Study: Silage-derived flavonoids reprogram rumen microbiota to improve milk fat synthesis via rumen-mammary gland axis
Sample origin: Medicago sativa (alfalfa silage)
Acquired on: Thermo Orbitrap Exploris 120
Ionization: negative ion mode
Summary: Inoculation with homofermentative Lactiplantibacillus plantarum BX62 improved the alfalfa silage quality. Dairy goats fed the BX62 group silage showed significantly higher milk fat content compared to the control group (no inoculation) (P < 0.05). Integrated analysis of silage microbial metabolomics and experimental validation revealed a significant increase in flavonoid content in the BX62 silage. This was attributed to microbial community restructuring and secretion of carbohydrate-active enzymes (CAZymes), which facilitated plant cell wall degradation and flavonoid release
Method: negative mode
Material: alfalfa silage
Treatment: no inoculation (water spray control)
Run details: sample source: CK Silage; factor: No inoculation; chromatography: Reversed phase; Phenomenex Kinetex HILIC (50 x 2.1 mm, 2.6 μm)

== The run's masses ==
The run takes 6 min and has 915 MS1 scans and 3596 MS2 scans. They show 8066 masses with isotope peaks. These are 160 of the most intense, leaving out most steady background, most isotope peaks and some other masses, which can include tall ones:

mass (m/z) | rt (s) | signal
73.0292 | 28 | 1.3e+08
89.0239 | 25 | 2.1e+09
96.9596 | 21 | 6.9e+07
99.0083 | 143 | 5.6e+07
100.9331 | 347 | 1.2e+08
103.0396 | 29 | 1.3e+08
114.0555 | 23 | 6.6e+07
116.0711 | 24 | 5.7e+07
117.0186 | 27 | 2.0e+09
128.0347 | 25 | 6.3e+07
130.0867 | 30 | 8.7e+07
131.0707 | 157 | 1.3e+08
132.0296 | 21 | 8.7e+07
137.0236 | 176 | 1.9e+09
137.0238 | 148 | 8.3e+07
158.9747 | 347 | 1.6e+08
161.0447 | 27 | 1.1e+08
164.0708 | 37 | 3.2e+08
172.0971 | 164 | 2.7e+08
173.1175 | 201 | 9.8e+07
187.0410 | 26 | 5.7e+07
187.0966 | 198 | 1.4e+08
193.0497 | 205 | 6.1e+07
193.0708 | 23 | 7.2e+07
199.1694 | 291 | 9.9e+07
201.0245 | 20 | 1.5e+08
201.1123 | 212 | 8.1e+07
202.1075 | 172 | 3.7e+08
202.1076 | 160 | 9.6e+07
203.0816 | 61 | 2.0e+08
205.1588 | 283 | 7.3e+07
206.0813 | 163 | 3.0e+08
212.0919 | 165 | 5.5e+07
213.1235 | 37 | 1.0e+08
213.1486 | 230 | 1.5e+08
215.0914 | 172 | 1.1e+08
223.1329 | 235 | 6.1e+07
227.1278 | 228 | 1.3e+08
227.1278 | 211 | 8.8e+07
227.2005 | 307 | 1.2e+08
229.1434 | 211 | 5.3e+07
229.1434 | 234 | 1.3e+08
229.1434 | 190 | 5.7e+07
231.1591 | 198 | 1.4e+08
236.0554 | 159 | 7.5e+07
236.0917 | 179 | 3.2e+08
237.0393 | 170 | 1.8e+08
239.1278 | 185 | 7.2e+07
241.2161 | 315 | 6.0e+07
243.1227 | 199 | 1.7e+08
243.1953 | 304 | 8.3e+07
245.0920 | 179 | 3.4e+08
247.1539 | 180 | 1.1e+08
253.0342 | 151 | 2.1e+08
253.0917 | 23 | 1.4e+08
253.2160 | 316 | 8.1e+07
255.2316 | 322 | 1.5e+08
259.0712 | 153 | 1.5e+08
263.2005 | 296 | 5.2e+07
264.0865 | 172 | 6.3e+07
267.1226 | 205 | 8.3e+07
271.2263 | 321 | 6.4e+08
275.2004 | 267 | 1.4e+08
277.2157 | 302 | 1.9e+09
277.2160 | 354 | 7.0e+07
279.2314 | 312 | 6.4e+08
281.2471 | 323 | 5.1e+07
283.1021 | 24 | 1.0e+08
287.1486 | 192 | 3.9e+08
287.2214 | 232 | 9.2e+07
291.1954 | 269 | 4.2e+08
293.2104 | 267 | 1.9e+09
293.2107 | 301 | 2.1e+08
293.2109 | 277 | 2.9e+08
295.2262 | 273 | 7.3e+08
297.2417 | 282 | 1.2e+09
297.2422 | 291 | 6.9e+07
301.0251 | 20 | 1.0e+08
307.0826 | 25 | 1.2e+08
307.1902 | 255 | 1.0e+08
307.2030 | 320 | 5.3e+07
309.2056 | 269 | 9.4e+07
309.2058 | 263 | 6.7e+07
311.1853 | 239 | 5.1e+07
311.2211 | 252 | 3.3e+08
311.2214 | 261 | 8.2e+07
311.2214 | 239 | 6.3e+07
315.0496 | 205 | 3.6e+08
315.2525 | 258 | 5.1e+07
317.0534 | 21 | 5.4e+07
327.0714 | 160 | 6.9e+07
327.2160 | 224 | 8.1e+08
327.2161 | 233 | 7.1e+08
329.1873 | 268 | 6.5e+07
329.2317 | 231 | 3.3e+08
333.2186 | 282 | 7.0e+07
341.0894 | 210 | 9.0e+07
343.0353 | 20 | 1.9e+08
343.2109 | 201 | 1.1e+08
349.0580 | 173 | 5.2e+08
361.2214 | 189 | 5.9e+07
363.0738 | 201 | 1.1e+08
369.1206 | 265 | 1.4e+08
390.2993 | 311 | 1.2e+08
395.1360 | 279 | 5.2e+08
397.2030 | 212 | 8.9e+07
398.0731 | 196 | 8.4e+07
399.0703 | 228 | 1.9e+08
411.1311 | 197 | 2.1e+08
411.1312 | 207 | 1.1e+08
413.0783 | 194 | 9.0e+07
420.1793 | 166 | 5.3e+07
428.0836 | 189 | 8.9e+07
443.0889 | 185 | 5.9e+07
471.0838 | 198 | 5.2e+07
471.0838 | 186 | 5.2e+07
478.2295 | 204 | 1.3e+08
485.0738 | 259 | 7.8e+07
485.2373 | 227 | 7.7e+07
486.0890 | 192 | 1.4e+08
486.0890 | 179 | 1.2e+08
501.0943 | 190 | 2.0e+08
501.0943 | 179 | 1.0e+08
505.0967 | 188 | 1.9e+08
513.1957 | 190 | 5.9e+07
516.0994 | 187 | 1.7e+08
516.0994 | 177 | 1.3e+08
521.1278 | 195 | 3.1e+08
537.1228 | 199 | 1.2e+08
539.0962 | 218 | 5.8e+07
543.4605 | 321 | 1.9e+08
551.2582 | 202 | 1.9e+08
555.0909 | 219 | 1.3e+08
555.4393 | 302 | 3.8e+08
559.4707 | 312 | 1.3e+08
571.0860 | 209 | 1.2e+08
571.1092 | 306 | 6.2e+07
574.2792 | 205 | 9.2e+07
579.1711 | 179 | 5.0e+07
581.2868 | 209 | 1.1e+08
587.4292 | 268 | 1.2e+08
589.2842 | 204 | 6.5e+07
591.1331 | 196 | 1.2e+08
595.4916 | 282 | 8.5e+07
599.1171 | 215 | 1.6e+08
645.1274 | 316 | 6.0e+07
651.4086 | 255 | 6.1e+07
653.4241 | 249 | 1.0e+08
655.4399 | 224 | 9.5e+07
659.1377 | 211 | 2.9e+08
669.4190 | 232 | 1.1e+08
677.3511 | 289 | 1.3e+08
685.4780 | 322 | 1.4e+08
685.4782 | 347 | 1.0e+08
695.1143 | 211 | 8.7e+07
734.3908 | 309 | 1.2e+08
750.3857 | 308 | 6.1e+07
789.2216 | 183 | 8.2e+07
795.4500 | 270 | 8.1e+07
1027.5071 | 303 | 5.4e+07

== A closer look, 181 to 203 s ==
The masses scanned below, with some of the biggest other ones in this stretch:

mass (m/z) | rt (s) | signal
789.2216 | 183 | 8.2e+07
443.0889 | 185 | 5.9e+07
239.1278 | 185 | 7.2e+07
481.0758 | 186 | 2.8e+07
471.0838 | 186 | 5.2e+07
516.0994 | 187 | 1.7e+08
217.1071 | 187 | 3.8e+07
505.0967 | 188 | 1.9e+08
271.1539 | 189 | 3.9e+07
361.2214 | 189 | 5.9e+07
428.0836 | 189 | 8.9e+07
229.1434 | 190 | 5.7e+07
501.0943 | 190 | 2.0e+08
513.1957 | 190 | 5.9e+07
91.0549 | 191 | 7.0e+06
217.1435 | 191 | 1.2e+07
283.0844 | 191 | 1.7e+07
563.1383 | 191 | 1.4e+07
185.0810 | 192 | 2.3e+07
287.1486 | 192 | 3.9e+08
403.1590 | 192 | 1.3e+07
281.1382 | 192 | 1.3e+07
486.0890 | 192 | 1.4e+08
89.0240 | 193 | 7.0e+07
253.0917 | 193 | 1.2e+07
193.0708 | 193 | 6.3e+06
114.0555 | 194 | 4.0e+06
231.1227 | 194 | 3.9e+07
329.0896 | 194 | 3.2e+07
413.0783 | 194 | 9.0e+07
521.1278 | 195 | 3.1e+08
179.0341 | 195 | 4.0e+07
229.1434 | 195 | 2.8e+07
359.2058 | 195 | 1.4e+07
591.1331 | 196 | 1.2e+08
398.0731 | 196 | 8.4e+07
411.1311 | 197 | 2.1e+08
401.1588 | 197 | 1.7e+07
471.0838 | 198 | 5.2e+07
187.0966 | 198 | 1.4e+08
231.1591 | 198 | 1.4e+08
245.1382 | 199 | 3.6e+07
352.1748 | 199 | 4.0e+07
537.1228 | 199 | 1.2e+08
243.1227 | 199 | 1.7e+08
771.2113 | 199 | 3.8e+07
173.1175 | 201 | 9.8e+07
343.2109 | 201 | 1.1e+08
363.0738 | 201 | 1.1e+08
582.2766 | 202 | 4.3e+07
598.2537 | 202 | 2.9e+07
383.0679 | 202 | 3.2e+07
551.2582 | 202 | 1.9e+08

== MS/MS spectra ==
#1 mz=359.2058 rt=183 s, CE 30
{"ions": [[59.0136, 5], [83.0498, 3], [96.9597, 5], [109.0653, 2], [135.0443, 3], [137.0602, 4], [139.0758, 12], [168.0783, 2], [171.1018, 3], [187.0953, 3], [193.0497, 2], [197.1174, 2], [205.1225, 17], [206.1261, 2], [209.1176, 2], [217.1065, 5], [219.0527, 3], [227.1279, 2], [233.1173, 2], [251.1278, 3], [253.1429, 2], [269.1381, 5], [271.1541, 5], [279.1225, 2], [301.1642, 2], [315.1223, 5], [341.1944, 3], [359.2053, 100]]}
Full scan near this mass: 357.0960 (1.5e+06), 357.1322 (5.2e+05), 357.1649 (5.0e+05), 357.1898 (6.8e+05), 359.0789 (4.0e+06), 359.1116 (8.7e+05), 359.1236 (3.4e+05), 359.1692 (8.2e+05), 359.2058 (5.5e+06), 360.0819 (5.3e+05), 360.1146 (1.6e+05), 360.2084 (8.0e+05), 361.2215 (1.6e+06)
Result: Assigned product ions: 271.1541 C14H23O5-, 269.1381 C14H21O5-, 217.1065 C10H17O5-, 139.0758 C8H11O2-, 137.0602 C8H9O2-, 59.0136 C2H3O2-. C18H31O7-; most likely C18H32O7 as [M-H]-. No structure assigned. The spectrum may be mixed.

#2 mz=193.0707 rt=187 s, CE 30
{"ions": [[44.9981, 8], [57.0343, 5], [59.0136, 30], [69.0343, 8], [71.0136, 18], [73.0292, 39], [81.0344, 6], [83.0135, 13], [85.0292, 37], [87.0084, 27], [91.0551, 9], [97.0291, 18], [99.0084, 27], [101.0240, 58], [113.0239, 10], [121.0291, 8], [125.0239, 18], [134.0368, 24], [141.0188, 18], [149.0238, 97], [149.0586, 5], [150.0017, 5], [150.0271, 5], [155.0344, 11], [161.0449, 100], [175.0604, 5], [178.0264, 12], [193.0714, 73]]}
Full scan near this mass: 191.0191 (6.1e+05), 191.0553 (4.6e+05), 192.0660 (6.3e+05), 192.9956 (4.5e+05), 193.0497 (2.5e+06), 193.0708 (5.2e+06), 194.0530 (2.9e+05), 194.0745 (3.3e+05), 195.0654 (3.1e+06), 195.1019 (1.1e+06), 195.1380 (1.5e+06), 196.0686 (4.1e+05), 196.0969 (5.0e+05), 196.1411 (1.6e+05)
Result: Precursor loses CH4O to 161.0449. Peaks explained: 161.0449 C6H9O5-, 101.0240 C4H5O3-, 85.0292 C4H5O2-, 73.0292 C3H5O2-. Likely Quebrachitol, COC1C(O)C(O)C(O)C(O)C1O or a close isomer (C7H14O6, [M-H]-).

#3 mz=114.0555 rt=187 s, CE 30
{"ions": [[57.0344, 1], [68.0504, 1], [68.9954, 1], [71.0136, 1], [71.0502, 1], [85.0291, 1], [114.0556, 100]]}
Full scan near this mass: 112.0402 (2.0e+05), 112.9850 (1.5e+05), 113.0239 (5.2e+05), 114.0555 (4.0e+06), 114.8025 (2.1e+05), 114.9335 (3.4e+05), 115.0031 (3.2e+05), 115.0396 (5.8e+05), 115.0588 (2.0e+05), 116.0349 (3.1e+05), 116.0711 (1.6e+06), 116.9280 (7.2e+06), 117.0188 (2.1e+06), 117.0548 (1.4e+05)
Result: Assigned product ions: 85.0291 C4H5O2-, 71.0136 C3H3O2-, 68.0504 C4H6N-. Composition C5H8NO2-; not identified further. Class: Carboxylic acids and derivatives.

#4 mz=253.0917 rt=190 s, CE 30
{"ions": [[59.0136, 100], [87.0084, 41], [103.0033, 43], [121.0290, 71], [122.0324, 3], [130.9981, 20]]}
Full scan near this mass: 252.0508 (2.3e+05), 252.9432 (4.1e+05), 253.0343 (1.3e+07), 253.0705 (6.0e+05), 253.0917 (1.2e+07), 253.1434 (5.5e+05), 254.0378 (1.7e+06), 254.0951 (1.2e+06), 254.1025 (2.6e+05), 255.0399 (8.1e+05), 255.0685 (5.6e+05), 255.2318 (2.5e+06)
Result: Fragments: 130.9981 C4H3O5-, 121.0290 C7H5O2-, 103.0033 C3H3O4-, 87.0084 C3H3O3-, 59.0136 C2H3O2-. Composition C9H17O8-; not identified further.
Chance of each structure for C7H14O6 [M+CH3COO]-: 0.10 Quebrachitol, COC1C(O)C(O)C(O)C(O)C1O | 0.04 Methyl beta-galactoside, COC1OC(CO)C(O)C(O)C1O | 0.86 not listed

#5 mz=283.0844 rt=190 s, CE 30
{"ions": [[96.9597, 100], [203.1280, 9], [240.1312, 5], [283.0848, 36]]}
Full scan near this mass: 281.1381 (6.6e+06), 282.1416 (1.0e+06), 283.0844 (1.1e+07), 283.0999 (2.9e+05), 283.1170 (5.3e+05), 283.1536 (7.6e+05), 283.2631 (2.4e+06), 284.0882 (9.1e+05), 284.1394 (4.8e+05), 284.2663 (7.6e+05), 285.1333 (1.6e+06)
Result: Fragments: 203.1280 C10H19O4-, 96.9597 HO4S-. C10H19O7S-; most likely C10H20O7S as [M-H]-. No structure assigned.

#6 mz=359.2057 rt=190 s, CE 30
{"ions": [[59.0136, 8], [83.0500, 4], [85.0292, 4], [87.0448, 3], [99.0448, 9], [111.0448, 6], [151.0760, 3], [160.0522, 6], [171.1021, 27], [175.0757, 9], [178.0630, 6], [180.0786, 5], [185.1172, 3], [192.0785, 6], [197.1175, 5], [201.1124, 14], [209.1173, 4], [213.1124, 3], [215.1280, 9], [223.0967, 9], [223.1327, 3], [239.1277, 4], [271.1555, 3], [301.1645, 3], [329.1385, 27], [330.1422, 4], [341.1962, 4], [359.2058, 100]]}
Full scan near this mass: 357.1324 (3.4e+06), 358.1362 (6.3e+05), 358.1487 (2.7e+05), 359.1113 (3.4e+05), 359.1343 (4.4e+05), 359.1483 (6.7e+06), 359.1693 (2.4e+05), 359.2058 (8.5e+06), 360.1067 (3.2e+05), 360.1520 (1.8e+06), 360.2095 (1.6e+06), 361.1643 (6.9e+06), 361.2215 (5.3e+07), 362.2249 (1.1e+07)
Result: Precursor loses H2O to 341.1962. Peaks explained: 215.1280 C11H19O4-, 201.1124 C10H17O4-, 175.0757 C11H11O2-, 171.1021 C9H15O3-. C18H31O7-; most likely C18H32O7 as [M-H]-. No structure assigned.

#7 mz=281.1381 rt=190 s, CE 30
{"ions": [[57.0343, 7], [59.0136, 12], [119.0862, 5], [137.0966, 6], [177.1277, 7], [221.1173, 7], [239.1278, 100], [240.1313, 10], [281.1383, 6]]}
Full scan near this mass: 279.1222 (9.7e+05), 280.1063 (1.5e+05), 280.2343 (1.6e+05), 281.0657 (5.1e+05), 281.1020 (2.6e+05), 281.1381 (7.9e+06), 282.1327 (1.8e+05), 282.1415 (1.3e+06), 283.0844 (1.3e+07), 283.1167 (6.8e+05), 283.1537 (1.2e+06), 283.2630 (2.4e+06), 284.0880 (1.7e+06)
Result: Composition C15H21O5-; not identified further.

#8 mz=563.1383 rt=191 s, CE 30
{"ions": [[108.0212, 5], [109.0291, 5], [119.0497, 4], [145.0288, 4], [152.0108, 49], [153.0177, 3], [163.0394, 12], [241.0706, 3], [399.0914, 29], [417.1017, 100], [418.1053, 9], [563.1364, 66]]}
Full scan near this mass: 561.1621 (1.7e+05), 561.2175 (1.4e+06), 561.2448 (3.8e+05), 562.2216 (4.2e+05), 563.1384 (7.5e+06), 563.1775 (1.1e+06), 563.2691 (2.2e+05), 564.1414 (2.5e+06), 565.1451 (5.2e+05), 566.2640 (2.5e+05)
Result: Fragment formulas: 417.1017 C17H21O12-, 399.0914 C17H19O11-. C26H27O14-; most likely C26H28O14 as [M-H]-. No structure assigned.
Chance of each structure for C26H28O14 [M-H]-: 0.19 O=C(C=Cc1ccc(O)cc1)OCC1(O)COC(OC2C(Oc3ccc(O)c(C(=O)O)c3)OCC(O)C2O)C1O (in silico) | 0.03 O=C(C=Cc1ccc(O)cc1)OC1(CO)COC(OC2C(Oc3ccc(O)c(C(=O)O)c3)OCC(O)C2O)C1O (in silico) | 0.78 not listed

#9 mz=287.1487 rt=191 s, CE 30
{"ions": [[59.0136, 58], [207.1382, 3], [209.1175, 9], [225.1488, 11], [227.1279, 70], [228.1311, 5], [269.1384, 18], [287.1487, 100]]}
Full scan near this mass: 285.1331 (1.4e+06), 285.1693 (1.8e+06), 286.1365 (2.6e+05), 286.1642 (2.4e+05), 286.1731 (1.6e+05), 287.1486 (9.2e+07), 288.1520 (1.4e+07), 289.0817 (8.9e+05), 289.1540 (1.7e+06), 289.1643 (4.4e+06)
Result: Fragments: 269.1384 C14H21O5-, 227.1279 C12H19O4-, 59.0136 C2H3O2-. Composition C14H23O6-; not identified further.

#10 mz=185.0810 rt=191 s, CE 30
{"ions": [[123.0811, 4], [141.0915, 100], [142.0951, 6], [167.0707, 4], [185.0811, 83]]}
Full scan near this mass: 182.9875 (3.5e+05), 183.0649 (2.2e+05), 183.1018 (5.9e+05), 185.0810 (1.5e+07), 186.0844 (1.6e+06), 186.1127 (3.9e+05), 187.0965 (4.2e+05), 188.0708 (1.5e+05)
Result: Peaks explained: 141.0915 C8H13O2-, 123.0811 C8H11O-. C9H13O4-; most likely C9H14O4 as [M-H]-. No structure assigned.
Chance of each structure for C9H14O4 [M-H]-: 0.16 1,1-Cyclopentanediacetic acid, O=C(O)CC1(CC(=O)O)CCCC1 | 0.03 2-[3-(carboxymethyl)cyclopentyl]acetic acid, O=C(O)CC1CCC(CC(=O)O)C1 | 0.81 not listed

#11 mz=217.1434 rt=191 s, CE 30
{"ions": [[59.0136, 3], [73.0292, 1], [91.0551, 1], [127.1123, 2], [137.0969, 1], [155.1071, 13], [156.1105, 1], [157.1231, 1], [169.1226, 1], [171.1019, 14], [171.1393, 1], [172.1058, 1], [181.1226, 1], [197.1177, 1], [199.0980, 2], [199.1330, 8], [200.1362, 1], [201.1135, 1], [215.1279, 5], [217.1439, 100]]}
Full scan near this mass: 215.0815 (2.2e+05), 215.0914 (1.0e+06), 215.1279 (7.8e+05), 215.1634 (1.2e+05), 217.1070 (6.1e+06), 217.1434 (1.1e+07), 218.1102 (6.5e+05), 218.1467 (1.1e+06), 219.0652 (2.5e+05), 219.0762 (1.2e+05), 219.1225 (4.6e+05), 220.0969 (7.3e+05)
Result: Assigned ions: 199.1330 C11H19O3-, 171.1019 C9H15O3-, 155.1071 C9H15O2-. C11H21O4-; most likely C11H22O4 as [M-H]-. No structure assigned.
Chance of each structure for C11H22O4 [M-H]-: 0.09 9,10-dihydroxyundecanoic acid, CC(O)C(O)CCCCCCCC(=O)O (in silico) | 0.03 CC(O)CC(O)CCCCCCC(=O)O (in silico) | 0.88 not listed

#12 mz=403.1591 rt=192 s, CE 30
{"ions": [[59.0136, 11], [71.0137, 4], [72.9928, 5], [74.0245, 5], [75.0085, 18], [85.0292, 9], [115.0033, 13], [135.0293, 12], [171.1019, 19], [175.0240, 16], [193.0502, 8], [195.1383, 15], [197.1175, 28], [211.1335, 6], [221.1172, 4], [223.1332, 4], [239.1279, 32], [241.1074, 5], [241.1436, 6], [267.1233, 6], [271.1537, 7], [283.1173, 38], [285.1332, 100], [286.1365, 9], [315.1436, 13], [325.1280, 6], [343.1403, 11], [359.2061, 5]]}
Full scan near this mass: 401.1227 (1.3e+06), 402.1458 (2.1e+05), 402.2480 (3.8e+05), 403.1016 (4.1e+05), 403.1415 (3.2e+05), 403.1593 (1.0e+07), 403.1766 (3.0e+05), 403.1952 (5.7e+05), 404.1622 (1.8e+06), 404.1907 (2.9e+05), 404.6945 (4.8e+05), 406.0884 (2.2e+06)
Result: Composition C18H27O10-; not identified further.

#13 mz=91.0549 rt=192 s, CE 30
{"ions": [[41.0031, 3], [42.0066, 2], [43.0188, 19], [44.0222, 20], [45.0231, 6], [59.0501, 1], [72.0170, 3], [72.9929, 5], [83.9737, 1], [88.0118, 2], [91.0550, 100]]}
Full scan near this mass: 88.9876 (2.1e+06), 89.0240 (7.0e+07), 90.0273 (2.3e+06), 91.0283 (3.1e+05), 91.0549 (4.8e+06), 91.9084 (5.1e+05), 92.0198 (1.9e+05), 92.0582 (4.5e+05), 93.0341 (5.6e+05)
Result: Composition C7H7-; not identified further. Possibly formed in the source.

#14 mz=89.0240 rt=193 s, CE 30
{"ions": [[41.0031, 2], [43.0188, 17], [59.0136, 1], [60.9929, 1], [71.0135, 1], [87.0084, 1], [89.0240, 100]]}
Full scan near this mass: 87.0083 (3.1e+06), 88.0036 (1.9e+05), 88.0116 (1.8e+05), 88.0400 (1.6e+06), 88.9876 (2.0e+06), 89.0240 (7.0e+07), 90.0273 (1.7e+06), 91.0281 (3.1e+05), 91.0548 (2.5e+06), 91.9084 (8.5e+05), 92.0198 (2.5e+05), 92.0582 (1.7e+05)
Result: Fragments: 71.0135 C3H3O2-, 43.0188 C2H3O-, 41.0031 C2HO-. Composition C3H5O3-; not identified further.

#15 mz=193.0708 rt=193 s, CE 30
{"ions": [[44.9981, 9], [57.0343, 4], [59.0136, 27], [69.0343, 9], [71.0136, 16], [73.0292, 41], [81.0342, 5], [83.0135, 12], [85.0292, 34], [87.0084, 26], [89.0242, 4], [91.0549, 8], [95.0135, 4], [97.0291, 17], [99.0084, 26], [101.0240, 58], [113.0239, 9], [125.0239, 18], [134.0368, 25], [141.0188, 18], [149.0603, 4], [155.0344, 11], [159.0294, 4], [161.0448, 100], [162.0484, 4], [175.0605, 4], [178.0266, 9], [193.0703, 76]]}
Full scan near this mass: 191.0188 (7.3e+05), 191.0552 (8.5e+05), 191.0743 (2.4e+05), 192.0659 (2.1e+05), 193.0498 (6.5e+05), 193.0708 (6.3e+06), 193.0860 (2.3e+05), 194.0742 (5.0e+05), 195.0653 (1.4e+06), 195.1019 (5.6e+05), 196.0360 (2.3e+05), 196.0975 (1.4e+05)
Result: Neutral losses: CH4O (methanol) to 161.0448. Formula C7H14O6, ion [M-H]-. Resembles Quebrachitol (COC1C(O)C(O)C(O)C(O)C1O) but not peak for peak; possibly an isomer.

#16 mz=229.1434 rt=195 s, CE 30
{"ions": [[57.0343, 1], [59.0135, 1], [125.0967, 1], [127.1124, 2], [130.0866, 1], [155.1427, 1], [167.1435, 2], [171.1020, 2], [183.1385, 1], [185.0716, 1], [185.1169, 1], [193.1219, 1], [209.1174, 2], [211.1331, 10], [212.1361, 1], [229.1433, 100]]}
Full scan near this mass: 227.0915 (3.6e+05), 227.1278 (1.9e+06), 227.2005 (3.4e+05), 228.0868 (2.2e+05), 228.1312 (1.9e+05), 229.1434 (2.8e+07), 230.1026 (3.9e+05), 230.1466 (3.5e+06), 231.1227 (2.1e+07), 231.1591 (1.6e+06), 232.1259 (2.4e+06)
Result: Peaks explained: 211.1331 C12H19O3-, 127.1124 C8H15O-. Composition C12H21O4-; not identified further.

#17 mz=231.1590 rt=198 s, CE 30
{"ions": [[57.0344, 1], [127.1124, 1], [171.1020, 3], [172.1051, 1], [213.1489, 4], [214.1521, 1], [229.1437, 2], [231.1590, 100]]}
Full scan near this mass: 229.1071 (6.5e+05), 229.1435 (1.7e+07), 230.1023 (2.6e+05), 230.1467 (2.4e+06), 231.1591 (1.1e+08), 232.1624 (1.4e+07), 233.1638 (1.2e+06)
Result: Composition C12H23O4-; not identified further.

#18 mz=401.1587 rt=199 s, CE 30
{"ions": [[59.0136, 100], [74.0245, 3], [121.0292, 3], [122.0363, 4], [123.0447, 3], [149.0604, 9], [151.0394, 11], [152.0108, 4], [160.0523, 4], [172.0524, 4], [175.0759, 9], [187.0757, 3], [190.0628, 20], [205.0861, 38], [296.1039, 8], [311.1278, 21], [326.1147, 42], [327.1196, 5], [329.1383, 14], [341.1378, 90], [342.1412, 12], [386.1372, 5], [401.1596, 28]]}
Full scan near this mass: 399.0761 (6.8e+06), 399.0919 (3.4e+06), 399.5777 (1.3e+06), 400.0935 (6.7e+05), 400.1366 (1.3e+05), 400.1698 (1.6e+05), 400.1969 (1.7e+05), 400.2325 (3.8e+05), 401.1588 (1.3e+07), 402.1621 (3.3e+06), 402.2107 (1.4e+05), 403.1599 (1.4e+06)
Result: Peaks explained: 341.1378 C20H21O5-, 311.1278 C19H19O4-, 205.0861 C12H13O3-, 59.0136 C2H3O2-. Composition C22H25O7-; not identified further.

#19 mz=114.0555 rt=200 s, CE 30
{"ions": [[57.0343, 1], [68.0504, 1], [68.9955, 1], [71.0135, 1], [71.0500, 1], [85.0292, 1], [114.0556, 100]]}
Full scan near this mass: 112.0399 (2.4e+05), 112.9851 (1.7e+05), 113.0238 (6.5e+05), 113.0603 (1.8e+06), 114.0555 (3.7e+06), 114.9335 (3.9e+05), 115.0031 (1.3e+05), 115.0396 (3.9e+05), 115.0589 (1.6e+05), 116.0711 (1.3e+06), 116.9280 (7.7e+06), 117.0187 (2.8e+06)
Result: Precursor loses HNCO to 71.0500, CH2O2 to 68.0504. Fragments: 85.0292 C4H5O2-, 71.0135 C3H3O2-, 68.0504 C4H6N-. Composition C5H8NO2-; not identified further. Class: Carboxylic acids and derivatives.

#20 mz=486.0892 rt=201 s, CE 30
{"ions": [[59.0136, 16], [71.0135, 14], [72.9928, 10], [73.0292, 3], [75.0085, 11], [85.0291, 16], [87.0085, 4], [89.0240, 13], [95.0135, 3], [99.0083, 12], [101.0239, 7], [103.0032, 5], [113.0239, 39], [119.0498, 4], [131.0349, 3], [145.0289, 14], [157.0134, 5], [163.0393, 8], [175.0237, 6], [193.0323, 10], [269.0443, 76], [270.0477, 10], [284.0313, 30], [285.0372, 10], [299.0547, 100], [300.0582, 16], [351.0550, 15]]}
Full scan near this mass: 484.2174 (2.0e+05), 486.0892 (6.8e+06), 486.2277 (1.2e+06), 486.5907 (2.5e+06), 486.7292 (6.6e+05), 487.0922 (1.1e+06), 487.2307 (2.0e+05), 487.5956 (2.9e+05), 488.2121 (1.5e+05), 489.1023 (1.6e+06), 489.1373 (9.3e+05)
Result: By mass alone: 113.0239 C5H5O3-, 89.0240 C3H5O3-, 85.0291 C4H5O2-, 71.0135 C3H3O2-, 59.0136 C2H3O2-. Ranked ion formulas (unconfirmed): C18H21N3O11P-, score 0.12. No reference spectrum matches.

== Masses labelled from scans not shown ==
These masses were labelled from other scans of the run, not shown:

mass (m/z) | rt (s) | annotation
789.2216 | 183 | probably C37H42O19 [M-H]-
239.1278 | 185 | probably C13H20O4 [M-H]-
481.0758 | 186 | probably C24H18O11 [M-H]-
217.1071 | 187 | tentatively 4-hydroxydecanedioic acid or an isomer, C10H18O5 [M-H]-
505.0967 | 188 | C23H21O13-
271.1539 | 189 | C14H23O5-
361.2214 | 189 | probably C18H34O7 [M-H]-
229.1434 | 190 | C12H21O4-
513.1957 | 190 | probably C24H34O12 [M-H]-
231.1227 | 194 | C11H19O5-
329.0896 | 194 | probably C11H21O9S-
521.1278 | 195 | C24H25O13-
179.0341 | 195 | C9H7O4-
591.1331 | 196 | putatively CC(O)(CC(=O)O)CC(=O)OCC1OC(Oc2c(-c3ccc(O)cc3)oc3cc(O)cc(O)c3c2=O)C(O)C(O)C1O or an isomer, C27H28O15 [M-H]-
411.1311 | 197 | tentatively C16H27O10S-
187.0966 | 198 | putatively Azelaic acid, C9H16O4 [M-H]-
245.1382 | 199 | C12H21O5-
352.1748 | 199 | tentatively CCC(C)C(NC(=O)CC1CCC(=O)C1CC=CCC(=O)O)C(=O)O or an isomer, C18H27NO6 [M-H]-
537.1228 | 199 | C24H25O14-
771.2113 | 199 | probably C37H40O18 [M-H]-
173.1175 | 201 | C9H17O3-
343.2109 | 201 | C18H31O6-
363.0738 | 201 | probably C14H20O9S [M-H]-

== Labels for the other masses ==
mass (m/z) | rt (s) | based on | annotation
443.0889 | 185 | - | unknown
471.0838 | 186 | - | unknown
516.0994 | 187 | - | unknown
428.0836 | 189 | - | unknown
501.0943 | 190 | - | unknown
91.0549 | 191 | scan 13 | probably C7H7-
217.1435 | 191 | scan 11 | probably C11H22O4 [M-H]-
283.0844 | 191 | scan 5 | probably C10H20O7S [M-H]-
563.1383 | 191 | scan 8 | probably C26H28O14 [M-H]-
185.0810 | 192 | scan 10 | probably C9H14O4 [M-H]-
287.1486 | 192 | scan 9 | C14H23O6-
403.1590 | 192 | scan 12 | C18H27O10-
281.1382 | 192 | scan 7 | C15H21O5-
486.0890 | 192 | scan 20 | unknown
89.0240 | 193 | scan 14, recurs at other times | C3H5O3- (perhaps background, or a peak's tail)
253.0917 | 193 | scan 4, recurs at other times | C9H17O8- (perhaps background, or a peak's tail)
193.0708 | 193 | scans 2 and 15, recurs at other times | likely Quebrachitol or an isomer, C7H14O6 [M-H]- (perhaps background, or a peak's tail)
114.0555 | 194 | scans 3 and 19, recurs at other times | C5H8NO2- (perhaps background, or a peak's tail)
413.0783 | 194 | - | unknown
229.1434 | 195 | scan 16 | C12H21O4-
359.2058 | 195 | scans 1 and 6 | probably C18H32O7 [M-H]- (the spectrum may be mixed)
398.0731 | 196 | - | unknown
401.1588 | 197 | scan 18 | C22H25O7-
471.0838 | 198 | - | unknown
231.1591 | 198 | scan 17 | C12H23O4-
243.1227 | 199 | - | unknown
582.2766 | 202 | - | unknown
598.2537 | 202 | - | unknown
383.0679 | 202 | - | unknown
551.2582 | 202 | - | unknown